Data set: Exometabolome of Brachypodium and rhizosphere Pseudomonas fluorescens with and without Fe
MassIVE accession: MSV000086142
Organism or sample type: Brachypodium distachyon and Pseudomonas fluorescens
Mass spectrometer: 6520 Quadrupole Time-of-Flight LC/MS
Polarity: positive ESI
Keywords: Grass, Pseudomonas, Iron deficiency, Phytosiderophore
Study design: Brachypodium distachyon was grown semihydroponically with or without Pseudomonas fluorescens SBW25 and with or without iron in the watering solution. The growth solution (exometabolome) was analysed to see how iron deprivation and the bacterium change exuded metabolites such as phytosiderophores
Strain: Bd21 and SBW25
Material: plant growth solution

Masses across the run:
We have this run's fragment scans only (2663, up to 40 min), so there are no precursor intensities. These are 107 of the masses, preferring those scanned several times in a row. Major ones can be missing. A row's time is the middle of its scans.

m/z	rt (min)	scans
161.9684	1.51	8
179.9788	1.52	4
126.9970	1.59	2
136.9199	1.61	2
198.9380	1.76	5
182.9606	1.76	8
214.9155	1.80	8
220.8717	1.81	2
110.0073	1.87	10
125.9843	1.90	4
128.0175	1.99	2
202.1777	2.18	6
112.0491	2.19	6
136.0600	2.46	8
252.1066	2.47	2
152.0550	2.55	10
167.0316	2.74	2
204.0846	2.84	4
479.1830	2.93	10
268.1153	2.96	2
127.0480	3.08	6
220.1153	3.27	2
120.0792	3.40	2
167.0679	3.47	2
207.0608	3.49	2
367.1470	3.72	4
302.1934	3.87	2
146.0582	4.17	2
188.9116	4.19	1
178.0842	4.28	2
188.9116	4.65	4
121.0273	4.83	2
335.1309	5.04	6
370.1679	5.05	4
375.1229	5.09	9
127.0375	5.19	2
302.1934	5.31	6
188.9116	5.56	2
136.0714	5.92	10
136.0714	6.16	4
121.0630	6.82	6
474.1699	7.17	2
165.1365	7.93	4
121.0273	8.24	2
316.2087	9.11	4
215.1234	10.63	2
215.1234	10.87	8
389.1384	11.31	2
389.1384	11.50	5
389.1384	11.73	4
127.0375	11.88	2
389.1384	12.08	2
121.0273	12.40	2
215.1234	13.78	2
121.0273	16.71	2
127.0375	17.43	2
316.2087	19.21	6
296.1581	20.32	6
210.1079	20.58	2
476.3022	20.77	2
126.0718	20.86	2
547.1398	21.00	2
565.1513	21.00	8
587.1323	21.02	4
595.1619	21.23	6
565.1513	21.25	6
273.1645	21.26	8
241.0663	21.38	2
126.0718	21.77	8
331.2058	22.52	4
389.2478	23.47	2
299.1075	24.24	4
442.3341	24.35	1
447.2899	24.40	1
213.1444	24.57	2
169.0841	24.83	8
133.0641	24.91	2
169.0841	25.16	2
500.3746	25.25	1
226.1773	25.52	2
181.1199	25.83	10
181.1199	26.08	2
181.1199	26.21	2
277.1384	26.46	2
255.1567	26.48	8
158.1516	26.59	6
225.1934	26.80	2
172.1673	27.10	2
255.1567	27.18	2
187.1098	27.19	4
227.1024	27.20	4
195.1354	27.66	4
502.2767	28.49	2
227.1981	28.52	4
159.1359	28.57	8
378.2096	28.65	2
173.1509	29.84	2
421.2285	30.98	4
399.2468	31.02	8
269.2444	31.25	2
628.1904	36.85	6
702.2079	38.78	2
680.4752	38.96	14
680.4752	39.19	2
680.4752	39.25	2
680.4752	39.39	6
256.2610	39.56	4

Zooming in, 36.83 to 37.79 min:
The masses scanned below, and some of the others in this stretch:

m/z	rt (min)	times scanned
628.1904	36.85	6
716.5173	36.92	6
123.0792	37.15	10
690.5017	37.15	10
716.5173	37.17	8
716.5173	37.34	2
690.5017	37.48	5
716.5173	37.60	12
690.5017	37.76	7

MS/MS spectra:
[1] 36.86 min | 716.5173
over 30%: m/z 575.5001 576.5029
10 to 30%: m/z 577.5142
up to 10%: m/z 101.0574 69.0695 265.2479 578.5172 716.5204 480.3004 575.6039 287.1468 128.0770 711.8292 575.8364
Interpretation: Level 3: PE 34:2 | C39H74NO8P | [M+H]+.
Assigned peaks: 69.0695 C5H9+; 575.5001 C37H67O4+; 576.5029 C33H71NO4P+; 577.5142 C37H69O4+; 716.5204 C39H75NO8P+ (precursor)

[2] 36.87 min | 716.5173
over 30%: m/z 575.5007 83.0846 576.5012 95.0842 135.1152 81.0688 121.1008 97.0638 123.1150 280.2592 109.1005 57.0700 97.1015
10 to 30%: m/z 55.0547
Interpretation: Fragments are those of a phosphatidylethanolamine. Mass fits PE 34:2, C39H74NO8P, as [M+H]+.
Assigned peaks: 55.0547 C4H7+; 57.0700 C4H9+; 81.0688 C6H9+; 83.0846 C6H11+; 95.0842 C7H11+; 97.0638 C6H9O+; 109.1005 C8H13+; 121.1008 C9H13+; 123.1150 C9H15+; 135.1152 C10H15+; 575.5007 C37H67O4+

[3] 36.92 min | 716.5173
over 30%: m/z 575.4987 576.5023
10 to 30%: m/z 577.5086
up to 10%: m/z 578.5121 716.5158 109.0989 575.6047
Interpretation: Fragments are those of a phosphatidylethanolamine. Mass fits PE 34:2, C39H74NO8P, as [M+H]+.
Assigned peaks: 575.4987 C37H67O4+; 716.5158 C39H75NO8P+ (precursor)

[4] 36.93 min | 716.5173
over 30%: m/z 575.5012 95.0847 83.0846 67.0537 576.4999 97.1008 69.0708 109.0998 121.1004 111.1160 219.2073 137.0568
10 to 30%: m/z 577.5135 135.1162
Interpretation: Lipid: PE 34:2 (C39H74NO8P, [M+H]+). Sum composition; the individual chains are not resolved.
Assigned peaks: 67.0537 C5H7+; 83.0846 C6H11+; 95.0847 C7H11+; 97.1008 C7H13+; 109.0998 C8H13+; 111.1160 C8H15+; 121.1004 C9H13+; 135.1162 C10H15+; 575.5012 C37H67O4+; 577.5135 C37H69O4+

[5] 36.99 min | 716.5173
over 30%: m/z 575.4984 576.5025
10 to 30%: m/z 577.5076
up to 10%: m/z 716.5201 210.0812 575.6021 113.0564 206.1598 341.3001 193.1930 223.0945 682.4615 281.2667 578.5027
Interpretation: Lipid: PE 34:2 (C39H74NO8P, [M+H]+).
Assigned peaks: 575.4984 C37H67O4+; 716.5201 C39H75NO8P+ (precursor)

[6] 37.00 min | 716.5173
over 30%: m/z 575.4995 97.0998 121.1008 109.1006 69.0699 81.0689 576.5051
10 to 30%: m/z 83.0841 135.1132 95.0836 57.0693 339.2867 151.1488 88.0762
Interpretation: Fragments are those of a phosphatidylethanolamine. Mass fits PE 34:2, C39H74NO8P, as [M+H]+.
Assigned peaks: 57.0693 C4H9+; 69.0699 C5H9+; 81.0689 C6H9+; 83.0841 C6H11+; 95.0836 C7H11+; 97.0998 C7H13+; 109.1006 C8H13+; 121.1008 C9H13+; 339.2867 C21H39O3+; 575.4995 C37H67O4+

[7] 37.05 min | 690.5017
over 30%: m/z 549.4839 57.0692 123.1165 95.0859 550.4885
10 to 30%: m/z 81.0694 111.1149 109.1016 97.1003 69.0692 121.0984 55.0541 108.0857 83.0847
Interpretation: PE 32:1, C37H72NO8P, [M+H]+; phosphatidylethanolamine by its class-specific fragments.
Assigned peaks: 55.0541 C4H7+; 57.0692 C4H9+; 69.0692 C5H9+; 81.0694 C6H9+; 83.0847 C6H11+; 97.1003 C7H13+; 111.1149 C8H15+; 123.1165 C9H15+; 549.4839 C35H65O4+

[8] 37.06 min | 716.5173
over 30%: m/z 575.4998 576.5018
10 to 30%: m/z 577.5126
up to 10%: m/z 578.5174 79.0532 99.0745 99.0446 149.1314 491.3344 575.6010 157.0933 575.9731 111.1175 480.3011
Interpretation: Fragments are those of a phosphatidylethanolamine. Mass fits PE 34:2, C39H74NO8P, as [M+H]+.
Assigned peaks: 79.0532 C6H7+; 575.4998 C37H67O4+; 577.5126 C37H69O4+

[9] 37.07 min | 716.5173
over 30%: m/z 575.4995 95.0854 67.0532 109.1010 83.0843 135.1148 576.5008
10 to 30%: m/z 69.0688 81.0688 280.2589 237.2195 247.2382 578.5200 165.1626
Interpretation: Level 3: PE 34:2 | C39H74NO8P | [M+H]+. Sum composition; the individual chains are not resolved.
Assigned peaks: 67.0532 C5H7+; 69.0688 C5H9+; 81.0688 C6H9+; 83.0843 C6H11+; 95.0854 C7H11+; 109.1010 C8H13+; 135.1148 C10H15+; 165.1626 C12H21+; 237.2195 C16H29O+; 575.4995 C37H67O4+

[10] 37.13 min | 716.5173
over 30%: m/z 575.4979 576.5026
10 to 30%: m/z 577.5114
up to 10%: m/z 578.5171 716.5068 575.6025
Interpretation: Level 3: PE 34:2 | C39H74NO8P | [M+H]+.
Assigned peaks: 575.4979 C37H67O4+; 577.5114 C37H69O4+

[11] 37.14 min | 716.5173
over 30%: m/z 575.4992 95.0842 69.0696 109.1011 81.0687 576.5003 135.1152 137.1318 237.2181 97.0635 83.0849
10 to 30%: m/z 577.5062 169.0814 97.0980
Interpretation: Lipid: PE 34:2 (C39H74NO8P, [M+H]+).
Assigned peaks: 69.0696 C5H9+; 81.0687 C6H9+; 83.0849 C6H11+; 95.0842 C7H11+; 97.0635 C6H9O+; 109.1011 C8H13+; 135.1152 C10H15+; 137.1318 C10H17+; 237.2181 C16H29O+; 575.4992 C37H67O4+

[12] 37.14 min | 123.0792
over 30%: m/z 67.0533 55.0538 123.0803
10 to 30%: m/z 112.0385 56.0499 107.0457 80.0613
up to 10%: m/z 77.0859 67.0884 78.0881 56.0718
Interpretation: Composition C8H11O+; not identified further. Confidence 0.94.
Assigned peaks: 55.0538 C4H7+ (loss of C4H4O); 67.0533 C5H7+ (loss of C3H4O); 123.0803 C8H11O+ (precursor)
Chance of each structure for C8H10O [M+H]+: 2-cyclopent-2-en-1-ylprop-2-enal, C=C(C=O)C1C=CCC1 (10%); 3-methylhepta-1,4-dien-6-yn-1-ol, C#CC=CC(C)C=CO (4%); none of these (86%)

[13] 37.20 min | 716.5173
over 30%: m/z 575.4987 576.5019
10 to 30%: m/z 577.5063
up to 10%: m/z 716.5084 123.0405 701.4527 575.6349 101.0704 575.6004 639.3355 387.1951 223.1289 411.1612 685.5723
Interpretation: [M+H]+ of PE 34:2, C39H74NO8P (rule-based lipid annotation).
Assigned peaks: 575.4987 C37H67O4+; 716.5084 C39H75NO8P+ (precursor)

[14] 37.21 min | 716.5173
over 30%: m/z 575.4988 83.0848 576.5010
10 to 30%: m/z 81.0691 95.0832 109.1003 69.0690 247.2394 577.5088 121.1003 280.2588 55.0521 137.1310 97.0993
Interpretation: Level 3: PE 34:2 | C39H74NO8P | [M+H]+.
Assigned peaks: 69.0690 C5H9+; 81.0691 C6H9+; 83.0848 C6H11+; 97.0993 C7H13+; 109.1003 C8H13+; 121.1003 C9H13+; 137.1310 C10H17+; 247.2394 C18H31+; 575.4988 C37H67O4+

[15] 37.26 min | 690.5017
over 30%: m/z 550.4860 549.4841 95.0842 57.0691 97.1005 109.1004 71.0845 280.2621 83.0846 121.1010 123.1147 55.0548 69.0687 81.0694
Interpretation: Level 3: PE 32:1 | C37H72NO8P | [M+H]+.
Assigned peaks: 55.0548 C4H7+; 57.0691 C4H9+; 69.0687 C5H9+; 71.0845 C5H11+; 81.0694 C6H9+; 83.0846 C6H11+; 95.0842 C7H11+; 97.1005 C7H13+; 109.1004 C8H13+; 121.1010 C9H13+; 123.1147 C9H15+; 280.2621 C18H34NO+; 549.4841 C35H65O4+

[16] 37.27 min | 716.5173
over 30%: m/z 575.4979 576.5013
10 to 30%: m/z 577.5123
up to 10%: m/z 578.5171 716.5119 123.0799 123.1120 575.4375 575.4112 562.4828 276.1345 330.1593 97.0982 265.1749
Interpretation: PE 34:2, C39H74NO8P, [M+H]+; phosphatidylethanolamine by its class-specific fragments.
Assigned peaks: 575.4979 C37H67O4+; 577.5123 C37H69O4+; 716.5119 C39H75NO8P+ (precursor)

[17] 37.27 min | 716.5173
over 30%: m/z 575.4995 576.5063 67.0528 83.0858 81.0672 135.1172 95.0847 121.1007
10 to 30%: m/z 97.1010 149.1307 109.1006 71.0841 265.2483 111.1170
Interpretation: [M+H]+ of PE 34:2, C39H74NO8P (rule-based lipid annotation).
Assigned peaks: 67.0528 C5H7+; 71.0841 C5H11+; 83.0858 C6H11+; 95.0847 C7H11+; 97.1010 C7H13+; 109.1006 C8H13+; 121.1007 C9H13+; 149.1307 C11H17+; 575.4995 C37H67O4+; 576.5063 C33H71NO4P+

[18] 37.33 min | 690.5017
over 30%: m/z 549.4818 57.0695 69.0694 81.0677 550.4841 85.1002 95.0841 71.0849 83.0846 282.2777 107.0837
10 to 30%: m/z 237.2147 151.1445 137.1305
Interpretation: [M+H]+ of PE 32:1, C37H72NO8P (rule-based lipid annotation).
Assigned peaks: 57.0695 C4H9+; 69.0694 C5H9+; 71.0849 C5H11+; 83.0846 C6H11+; 85.1002 C6H13+; 95.0841 C7H11+; 107.0837 C8H11+; 137.1305 C10H17+; 282.2777 C18H36NO+; 549.4818 C35H65O4+

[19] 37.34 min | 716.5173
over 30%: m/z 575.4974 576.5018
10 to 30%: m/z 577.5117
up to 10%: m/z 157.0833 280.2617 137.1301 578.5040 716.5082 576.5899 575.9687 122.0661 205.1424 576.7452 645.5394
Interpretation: PE 34:2, C39H74NO8P, [M+H]+; phosphatidylethanolamine by its class-specific fragments.
Assigned peaks: 575.4974 C37H67O4+; 577.5117 C37H69O4+; 716.5082 C39H75NO8P+ (precursor)

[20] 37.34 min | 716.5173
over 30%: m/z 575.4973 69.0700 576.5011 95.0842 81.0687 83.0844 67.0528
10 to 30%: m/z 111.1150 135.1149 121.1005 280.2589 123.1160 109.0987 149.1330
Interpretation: Fragments are those of a phosphatidylethanolamine. Mass fits PE 34:2, C39H74NO8P, as [M+H]+.
Assigned peaks: 67.0528 C5H7+; 69.0700 C5H9+; 81.0687 C6H9+; 83.0844 C6H11+; 95.0842 C7H11+; 111.1150 C8H15+; 121.1005 C9H13+; 123.1160 C9H15+; 135.1149 C10H15+; 575.4973 C37H67O4+

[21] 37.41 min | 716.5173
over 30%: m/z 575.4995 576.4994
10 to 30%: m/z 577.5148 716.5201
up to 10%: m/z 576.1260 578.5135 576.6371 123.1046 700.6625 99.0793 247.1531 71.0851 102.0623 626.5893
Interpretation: Level 3: PE 34:2 | C39H74NO8P | [M+H]+.
Assigned peaks: 575.4995 C37H67O4+; 577.5148 C37H69O4+; 716.5201 C39H75NO8P+ (precursor)

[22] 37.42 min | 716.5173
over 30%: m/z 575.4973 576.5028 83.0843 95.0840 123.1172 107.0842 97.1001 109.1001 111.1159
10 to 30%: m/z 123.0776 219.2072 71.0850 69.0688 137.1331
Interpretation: PE 34:2, C39H74NO8P, [M+H]+; phosphatidylethanolamine by its class-specific fragments.
Assigned peaks: 69.0688 C5H9+; 71.0850 C5H11+; 83.0843 C6H11+; 95.0840 C7H11+; 97.1001 C7H13+; 107.0842 C8H11+; 109.1001 C8H13+; 111.1159 C8H15+; 575.4973 C37H67O4+; 576.5028 C33H71NO4P+

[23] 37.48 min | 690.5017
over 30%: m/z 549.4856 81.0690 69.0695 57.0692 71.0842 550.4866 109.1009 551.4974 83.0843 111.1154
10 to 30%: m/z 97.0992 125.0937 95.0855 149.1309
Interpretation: phosphatidylethanolamine; PE 32:1; C37H72NO8P; [M+H]+.
Assigned peaks: 57.0692 C4H9+; 69.0695 C5H9+; 71.0842 C5H11+; 81.0690 C6H9+; 83.0843 C6H11+; 95.0855 C7H11+; 109.1009 C8H13+; 111.1154 C8H15+; 149.1309 C11H17+; 549.4856 C35H65O4+; 551.4974 C35H67O4+

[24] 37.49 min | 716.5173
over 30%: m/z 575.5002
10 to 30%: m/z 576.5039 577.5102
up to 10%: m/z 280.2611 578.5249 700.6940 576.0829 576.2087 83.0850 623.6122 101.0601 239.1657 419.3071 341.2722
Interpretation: PE 34:2, C39H74NO8P, [M+H]+; phosphatidylethanolamine by its class-specific fragments.
Assigned peaks: 280.2611 C18H34NO+; 575.5002 C37H67O4+

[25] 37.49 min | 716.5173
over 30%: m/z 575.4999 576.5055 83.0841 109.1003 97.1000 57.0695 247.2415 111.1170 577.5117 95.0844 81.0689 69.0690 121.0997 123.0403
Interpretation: Level 3: PE 34:2 | C39H74NO8P | [M+H]+.
Assigned peaks: 57.0695 C4H9+; 69.0690 C5H9+; 81.0689 C6H9+; 83.0841 C6H11+; 95.0844 C7H11+; 97.1000 C7H13+; 109.1003 C8H13+; 121.0997 C9H13+; 247.2415 C18H31+; 575.4999 C37H67O4+; 576.5055 C33H71NO4P+

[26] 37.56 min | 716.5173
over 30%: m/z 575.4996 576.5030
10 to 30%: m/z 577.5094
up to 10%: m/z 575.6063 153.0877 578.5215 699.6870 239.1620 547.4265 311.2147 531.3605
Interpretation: phosphatidylethanolamine; PE 34:2; C39H74NO8P; [M+H]+.
Assigned peaks: 575.4996 C37H67O4+

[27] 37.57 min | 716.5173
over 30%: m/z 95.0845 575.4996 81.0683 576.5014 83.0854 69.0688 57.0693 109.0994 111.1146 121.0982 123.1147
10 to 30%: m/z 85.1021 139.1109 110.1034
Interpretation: Level 3: PE 34:2 | C39H74NO8P | [M+H]+.
Assigned peaks: 57.0693 C4H9+; 69.0688 C5H9+; 81.0683 C6H9+; 83.0854 C6H11+; 95.0845 C7H11+; 109.0994 C8H13+; 139.1109 C9H15O+; 575.4996 C37H67O4+

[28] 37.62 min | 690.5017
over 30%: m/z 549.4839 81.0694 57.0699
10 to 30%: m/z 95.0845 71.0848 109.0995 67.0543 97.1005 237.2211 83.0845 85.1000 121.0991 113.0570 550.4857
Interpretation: phosphatidylethanolamine; PE 32:1; C37H72NO8P; [M+H]+.
Assigned peaks: 57.0699 C4H9+; 67.0543 C5H7+; 71.0848 C5H11+; 81.0694 C6H9+; 83.0845 C6H11+; 85.1000 C6H13+; 95.0845 C7H11+; 97.1005 C7H13+; 109.0995 C8H13+; 121.0991 C9H13+; 549.4839 C35H65O4+

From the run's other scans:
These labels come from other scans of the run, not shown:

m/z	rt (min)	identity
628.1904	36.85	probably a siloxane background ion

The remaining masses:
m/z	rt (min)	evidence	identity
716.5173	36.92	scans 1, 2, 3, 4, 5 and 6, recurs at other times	PE 34:2, C39H74NO8P [M+H]+ (perhaps background, or a peak's tail)
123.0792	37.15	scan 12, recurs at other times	C8H11O+ (perhaps background, or a peak's tail)
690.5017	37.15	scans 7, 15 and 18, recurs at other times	PE 32:1, C37H72NO8P [M+H]+ (perhaps background, or a peak's tail)
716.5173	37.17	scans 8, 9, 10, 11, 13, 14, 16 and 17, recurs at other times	PE 34:2, C39H74NO8P [M+H]+ (perhaps background, or a peak's tail)
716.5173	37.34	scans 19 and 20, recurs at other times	PE 34:2, C39H74NO8P [M+H]+ (perhaps background, or a peak's tail)
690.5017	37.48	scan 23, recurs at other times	PE 32:1, C37H72NO8P [M+H]+ (perhaps background, or a peak's tail)
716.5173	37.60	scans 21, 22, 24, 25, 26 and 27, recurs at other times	PE 34:2, C39H74NO8P [M+H]+ (perhaps background, or a peak's tail)
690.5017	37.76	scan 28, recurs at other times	PE 32:1, C37H72NO8P [M+H]+ (perhaps background, or a peak's tail)